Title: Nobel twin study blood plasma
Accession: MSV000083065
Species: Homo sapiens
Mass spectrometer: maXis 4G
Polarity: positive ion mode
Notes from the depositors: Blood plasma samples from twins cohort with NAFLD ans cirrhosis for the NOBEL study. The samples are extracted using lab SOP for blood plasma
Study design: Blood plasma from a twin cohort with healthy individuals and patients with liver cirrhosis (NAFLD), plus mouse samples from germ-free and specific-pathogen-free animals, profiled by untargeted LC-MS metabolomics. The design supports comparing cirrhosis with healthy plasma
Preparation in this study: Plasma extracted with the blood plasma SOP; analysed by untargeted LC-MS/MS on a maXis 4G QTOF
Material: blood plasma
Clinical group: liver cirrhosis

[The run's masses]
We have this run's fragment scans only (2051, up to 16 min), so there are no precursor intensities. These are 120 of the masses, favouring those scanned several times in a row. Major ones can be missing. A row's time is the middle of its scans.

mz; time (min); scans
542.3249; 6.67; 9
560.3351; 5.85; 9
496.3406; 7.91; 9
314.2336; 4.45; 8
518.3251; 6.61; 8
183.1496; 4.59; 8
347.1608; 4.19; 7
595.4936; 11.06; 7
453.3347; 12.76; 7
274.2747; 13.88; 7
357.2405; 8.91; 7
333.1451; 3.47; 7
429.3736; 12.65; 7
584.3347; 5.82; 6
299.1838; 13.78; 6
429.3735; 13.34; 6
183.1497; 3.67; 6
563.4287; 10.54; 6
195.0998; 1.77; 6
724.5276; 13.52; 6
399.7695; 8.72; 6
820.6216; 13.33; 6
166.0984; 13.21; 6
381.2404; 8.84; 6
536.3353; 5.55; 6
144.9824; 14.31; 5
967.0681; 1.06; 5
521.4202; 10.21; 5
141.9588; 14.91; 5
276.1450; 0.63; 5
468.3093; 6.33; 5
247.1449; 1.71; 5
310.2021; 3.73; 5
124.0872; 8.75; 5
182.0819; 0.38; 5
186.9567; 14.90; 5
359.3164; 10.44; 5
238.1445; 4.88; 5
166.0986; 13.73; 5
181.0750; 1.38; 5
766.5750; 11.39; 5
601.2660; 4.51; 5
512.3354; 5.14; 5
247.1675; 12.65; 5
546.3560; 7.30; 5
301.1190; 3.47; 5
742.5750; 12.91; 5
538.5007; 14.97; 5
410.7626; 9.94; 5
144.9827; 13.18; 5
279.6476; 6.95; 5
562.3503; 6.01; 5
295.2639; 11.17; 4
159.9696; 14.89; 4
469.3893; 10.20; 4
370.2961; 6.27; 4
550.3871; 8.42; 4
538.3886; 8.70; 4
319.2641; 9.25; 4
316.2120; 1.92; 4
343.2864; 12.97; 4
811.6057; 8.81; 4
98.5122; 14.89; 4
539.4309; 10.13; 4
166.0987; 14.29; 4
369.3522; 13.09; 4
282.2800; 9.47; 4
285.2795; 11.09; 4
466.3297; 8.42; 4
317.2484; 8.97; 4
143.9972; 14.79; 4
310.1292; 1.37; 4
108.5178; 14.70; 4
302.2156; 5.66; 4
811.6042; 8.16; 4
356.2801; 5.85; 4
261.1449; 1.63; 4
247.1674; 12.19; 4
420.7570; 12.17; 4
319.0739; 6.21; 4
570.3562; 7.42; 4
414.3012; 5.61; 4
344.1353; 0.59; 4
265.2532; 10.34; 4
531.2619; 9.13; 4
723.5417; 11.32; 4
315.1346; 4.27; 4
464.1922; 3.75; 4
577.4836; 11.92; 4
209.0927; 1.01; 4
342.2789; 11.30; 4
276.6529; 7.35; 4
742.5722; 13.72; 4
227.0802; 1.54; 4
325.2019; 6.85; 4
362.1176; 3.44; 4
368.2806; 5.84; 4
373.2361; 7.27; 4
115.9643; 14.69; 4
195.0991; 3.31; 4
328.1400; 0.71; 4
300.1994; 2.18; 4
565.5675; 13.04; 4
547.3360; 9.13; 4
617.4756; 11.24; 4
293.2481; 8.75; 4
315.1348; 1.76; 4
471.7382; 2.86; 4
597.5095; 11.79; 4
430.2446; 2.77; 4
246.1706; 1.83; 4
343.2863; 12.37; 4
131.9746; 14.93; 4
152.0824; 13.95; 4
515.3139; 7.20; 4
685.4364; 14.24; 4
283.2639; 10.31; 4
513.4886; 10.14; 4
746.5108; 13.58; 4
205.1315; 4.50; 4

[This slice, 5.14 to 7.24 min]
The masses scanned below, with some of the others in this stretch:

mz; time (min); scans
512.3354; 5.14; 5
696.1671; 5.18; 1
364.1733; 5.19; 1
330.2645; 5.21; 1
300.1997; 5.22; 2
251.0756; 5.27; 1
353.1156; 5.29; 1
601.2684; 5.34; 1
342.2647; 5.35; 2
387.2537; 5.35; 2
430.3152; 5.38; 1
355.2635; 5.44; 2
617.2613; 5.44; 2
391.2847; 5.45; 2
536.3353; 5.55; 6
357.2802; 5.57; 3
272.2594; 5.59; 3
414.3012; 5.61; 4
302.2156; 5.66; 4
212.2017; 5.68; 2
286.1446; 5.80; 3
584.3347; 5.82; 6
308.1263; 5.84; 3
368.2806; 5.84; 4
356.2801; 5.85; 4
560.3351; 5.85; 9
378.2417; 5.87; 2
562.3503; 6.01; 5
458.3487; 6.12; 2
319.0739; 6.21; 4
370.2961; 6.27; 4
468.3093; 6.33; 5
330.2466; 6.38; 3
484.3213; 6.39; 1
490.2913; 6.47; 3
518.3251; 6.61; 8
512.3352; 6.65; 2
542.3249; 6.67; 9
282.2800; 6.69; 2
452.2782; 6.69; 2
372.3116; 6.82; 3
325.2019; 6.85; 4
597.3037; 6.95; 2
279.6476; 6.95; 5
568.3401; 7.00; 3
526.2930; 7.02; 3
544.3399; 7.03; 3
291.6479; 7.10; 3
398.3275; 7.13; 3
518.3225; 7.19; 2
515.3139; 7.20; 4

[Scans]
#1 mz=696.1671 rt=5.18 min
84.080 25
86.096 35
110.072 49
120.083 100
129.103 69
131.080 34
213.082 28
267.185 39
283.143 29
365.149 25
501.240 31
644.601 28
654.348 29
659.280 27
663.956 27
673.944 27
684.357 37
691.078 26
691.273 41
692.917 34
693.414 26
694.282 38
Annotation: Fragments with one fitting formula: 129.103 C6H13N2O+, 86.096 C5H12N+, 84.080 C5H10N+. No formula scored well. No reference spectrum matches.

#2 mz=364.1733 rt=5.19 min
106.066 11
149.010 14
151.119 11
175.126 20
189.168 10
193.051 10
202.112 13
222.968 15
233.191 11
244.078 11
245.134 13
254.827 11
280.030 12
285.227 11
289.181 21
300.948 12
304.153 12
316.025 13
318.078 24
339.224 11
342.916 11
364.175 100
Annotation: Mass differences fit C2H4O2 to 304.153. Fragments with one fitting formula: 106.066 C7H8N+. No formula scored well. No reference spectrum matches.

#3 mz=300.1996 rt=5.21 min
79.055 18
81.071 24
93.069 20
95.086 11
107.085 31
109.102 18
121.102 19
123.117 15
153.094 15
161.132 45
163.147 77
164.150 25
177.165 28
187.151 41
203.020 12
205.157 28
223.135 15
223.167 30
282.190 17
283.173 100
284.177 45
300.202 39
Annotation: Ion formula probably C16H30NO2S+. This scan alone may not settle the call.

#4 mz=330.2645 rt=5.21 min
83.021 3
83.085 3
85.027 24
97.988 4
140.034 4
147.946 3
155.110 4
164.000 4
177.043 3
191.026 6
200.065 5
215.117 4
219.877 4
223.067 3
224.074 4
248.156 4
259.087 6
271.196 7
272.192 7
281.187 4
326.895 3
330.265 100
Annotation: Ion formula probably C18H36NO4+.

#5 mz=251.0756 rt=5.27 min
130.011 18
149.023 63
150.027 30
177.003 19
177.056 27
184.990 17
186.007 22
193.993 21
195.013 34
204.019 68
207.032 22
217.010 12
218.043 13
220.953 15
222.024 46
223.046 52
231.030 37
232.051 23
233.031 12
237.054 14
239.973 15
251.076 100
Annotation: Mass differences fit C2H4 to 223.046, C4H8 to 195.013. No formula scored well. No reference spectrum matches.

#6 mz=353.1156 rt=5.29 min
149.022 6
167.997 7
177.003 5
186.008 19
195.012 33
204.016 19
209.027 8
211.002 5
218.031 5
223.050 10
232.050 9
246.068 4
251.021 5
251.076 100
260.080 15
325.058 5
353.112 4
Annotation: Likely calcium adduct ion: CaC16H22N2O3Na+.

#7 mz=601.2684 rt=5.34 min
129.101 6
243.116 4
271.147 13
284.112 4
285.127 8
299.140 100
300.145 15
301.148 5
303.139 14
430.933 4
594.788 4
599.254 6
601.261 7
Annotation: C33H37N4O7+; most likely C33H36N4O7 as [M+H]+. No structure assigned. Class: Tetrapyrroles and derivatives.
Peaks:
- m/z 243.116 C19H15+
- m/z 271.147 C16H19N2O2+
- m/z 299.140 C17H19N2O3+
- m/z 303.139 C21H19O2+

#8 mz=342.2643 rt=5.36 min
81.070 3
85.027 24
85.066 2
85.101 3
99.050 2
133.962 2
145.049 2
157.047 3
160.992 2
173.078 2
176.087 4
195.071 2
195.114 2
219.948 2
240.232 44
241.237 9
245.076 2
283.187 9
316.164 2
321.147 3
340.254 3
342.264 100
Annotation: Composition C19H36NO4+; not identified further. This scan alone may not settle the call.
Peaks:
- m/z 81.070 C6H9+
- m/z 85.066 C5H9O+
- m/z 85.101 C6H13+
- m/z 240.232 C15H30NO+
- m/z 342.264 precursor

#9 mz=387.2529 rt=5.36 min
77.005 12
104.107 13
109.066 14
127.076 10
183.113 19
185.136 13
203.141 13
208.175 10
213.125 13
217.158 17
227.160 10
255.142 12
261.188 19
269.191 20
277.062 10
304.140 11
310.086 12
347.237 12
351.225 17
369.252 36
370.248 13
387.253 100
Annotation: Ion formula probably C24H35O4+.

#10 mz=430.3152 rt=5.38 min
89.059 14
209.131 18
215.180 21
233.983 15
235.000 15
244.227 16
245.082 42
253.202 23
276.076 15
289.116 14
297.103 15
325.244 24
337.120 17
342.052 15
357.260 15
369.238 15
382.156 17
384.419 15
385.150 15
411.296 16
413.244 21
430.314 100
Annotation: Fragments with one fitting formula: 89.059 C4H9O2+. No formula scored well. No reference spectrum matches.

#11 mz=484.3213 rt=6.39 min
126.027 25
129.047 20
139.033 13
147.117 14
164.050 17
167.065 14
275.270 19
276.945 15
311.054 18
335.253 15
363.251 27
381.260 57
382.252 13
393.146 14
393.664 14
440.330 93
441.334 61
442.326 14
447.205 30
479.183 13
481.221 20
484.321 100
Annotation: Mass differences fit CO2 to 440.330. Fragments with one fitting formula: 147.117 C11H15+. No formula scored well. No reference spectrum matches.

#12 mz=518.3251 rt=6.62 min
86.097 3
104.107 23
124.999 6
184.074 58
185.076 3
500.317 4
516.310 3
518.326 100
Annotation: Lipid: LPC 18:3 (C26H48NO7P, [M+H]+). The chain is known only by its carbons and double bonds.
Peaks:
- m/z 86.097 C5H12N+
- m/z 104.107 C5H14NO+
- m/z 124.999 C2H6O4P+
- m/z 184.074 C5H15NO4P+
- m/z 500.317 C26H47NO6P+ (loss of H2O)
- m/z 518.326 precursor

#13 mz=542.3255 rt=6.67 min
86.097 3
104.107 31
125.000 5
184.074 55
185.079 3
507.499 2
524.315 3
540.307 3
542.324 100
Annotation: LPC 20:5, C28H48NO7P, [M+H]+; lysophosphatidylcholine by its class-specific fragments.
Peaks:
- m/z 86.097 C5H12N+
- m/z 104.107 C5H14NO+
- m/z 125.000 C2H6O4P+
- m/z 184.074 C5H15NO4P+
- m/z 524.315 C28H47NO6P+ (loss of H2O)
- m/z 542.324 precursor

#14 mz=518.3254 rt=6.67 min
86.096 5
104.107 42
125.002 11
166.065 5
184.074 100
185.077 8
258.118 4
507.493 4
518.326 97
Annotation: [M+H]+ of LPC 18:3, C26H48NO7P (rule-based lipid annotation).
Peaks:
- m/z 86.096 C5H12N+
- m/z 104.107 C5H14NO+
- m/z 166.065 C12H8N+
- m/z 184.074 C5H15NO4P+
- m/z 518.326 precursor

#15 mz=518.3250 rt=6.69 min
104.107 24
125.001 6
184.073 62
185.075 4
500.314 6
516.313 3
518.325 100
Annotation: [M+H]+ of LPC 18:3, C26H48NO7P (rule-based lipid annotation).
Peaks:
- m/z 104.107 C5H14NO+
- m/z 125.001 C2H6O4P+
- m/z 184.073 C5H15NO4P+
- m/z 500.314 C26H47NO6P+ (loss of H2O)
- m/z 518.325 precursor

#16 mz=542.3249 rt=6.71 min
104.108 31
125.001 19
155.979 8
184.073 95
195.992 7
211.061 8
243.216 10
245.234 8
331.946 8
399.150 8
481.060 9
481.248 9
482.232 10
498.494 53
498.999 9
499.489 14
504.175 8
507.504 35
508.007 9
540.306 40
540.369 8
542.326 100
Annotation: LPC 20:5, C28H48NO7P, [M+H]+; lysophosphatidylcholine by its class-specific fragments.
Peaks:
- m/z 104.108 C5H14NO+
- m/z 125.001 C2H6O4P+
- m/z 184.073 C5H15NO4P+
- m/z 542.326 precursor

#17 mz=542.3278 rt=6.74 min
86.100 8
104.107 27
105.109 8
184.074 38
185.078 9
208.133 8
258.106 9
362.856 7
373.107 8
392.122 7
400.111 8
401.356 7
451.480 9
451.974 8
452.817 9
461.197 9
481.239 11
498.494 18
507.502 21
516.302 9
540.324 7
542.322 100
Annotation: Lipid: LPC 20:5 (C28H48NO7P, [M+H]+).
Peaks:
- m/z 104.107 C5H14NO+
- m/z 184.074 C5H15NO4P+
- m/z 208.133 C12H18NO2+
- m/z 542.322 precursor

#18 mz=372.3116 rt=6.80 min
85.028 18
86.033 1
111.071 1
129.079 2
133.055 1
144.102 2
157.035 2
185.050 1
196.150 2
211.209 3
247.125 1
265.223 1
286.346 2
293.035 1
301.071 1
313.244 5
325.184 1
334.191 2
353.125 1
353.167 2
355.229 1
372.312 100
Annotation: Composition C21H42NO4+; not identified further. Class: Fatty Acyls.
Peaks:
- m/z 85.028 C4H5O2+
- m/z 144.102 C7H14NO2+
- m/z 372.312 precursor

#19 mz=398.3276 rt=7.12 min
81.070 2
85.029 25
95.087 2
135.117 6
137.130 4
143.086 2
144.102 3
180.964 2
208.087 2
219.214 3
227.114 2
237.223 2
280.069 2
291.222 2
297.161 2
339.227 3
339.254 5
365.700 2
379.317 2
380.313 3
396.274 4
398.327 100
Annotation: acylcarnitine; CAR 16:1; C23H43NO4; [M+H]+.
Peaks:
- m/z 81.070 C6H9+
- m/z 85.029 C4H5O2+
- m/z 95.087 C7H11+
- m/z 135.117 C10H15+
- m/z 143.086 C11H11+
- m/z 144.102 C7H14NO2+
- m/z 237.223 C16H29O+
- m/z 339.254 C20H35O4+ (loss of C3H9N)
- m/z 398.327 precursor

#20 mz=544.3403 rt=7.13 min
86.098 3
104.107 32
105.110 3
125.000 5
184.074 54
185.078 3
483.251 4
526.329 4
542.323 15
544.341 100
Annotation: lysophosphatidylcholine; LPC 20:4; C28H50NO7P; [M+H]+.
Peaks:
- m/z 86.098 C5H12N+
- m/z 104.107 C5H14NO+
- m/z 125.000 C2H6O4P+
- m/z 184.074 C5H15NO4P+
- m/z 526.329 C28H49NO6P+ (loss of H2O)
- m/z 544.341 precursor

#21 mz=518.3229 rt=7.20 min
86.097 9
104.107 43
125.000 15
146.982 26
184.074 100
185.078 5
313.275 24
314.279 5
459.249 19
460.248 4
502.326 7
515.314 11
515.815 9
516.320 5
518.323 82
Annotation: Composition C24H50NNaO7P+; not identified further. Class: Glycerophospholipids.
Peaks:
- m/z 86.097 C5H12N+
- m/z 104.107 C5H14NO+
- m/z 146.982 C2H5NaO4P+
- m/z 313.275 C19H37O3+
- m/z 459.249 C21H41NaO7P+ (loss of C3H9N)
- m/z 460.248 C20H40NNaO7P+ (loss of C4H10)

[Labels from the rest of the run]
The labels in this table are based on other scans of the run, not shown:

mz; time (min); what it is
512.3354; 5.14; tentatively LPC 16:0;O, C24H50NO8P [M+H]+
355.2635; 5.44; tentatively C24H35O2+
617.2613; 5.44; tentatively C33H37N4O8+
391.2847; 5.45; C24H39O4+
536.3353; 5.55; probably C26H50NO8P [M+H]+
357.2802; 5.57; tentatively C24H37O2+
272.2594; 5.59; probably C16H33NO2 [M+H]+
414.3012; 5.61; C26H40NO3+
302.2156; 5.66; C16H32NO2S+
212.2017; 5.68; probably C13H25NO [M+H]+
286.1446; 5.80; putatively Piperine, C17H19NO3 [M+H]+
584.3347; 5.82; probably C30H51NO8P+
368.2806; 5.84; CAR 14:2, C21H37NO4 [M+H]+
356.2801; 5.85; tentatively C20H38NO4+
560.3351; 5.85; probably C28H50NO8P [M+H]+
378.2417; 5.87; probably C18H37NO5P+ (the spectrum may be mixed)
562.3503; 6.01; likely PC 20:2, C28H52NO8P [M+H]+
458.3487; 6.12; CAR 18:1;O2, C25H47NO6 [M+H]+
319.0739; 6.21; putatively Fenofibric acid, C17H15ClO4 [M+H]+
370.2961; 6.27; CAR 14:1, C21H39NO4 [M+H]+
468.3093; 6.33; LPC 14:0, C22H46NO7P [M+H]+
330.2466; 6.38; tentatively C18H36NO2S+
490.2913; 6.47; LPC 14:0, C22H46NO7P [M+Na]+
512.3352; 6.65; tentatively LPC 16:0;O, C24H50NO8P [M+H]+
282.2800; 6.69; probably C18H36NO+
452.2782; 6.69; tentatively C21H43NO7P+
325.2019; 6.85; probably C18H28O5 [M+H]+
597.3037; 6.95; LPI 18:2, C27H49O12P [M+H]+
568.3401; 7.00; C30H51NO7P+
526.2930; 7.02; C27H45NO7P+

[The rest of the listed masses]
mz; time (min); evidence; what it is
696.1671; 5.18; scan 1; unassigned
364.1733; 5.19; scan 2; unassigned
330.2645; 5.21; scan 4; tentatively C18H36NO4+
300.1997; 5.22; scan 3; tentatively C16H30NO2S+
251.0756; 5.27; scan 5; unassigned
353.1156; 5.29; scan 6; probably a calcium adduct ion
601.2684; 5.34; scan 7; probably C33H36N4O7 [M+H]+
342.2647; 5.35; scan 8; probably C19H36NO4+
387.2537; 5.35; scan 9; tentatively C24H35O4+
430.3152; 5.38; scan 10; unassigned
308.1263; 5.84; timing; probably [M+Na]+ of the molecule that gives 286.1446 (putatively Piperine)
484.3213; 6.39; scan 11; unassigned
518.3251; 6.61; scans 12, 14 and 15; LPC 18:3, C26H48NO7P [M+H]+
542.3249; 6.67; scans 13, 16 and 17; LPC 20:5, C28H48NO7P [M+H]+
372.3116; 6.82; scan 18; C21H42NO4+
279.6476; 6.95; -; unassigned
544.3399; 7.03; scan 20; LPC 20:4, C28H50NO7P [M+H]+
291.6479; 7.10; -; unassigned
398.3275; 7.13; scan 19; CAR 16:1, C23H43NO4 [M+H]+
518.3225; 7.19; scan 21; C24H50NNaO7P+
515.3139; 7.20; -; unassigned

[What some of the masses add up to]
- At 5.80 min, 2 masses probably come from one molecule, putatively Piperine (C17H19NO3): 286.1446 [M+H]+ and 308.1263 [M+Na]+.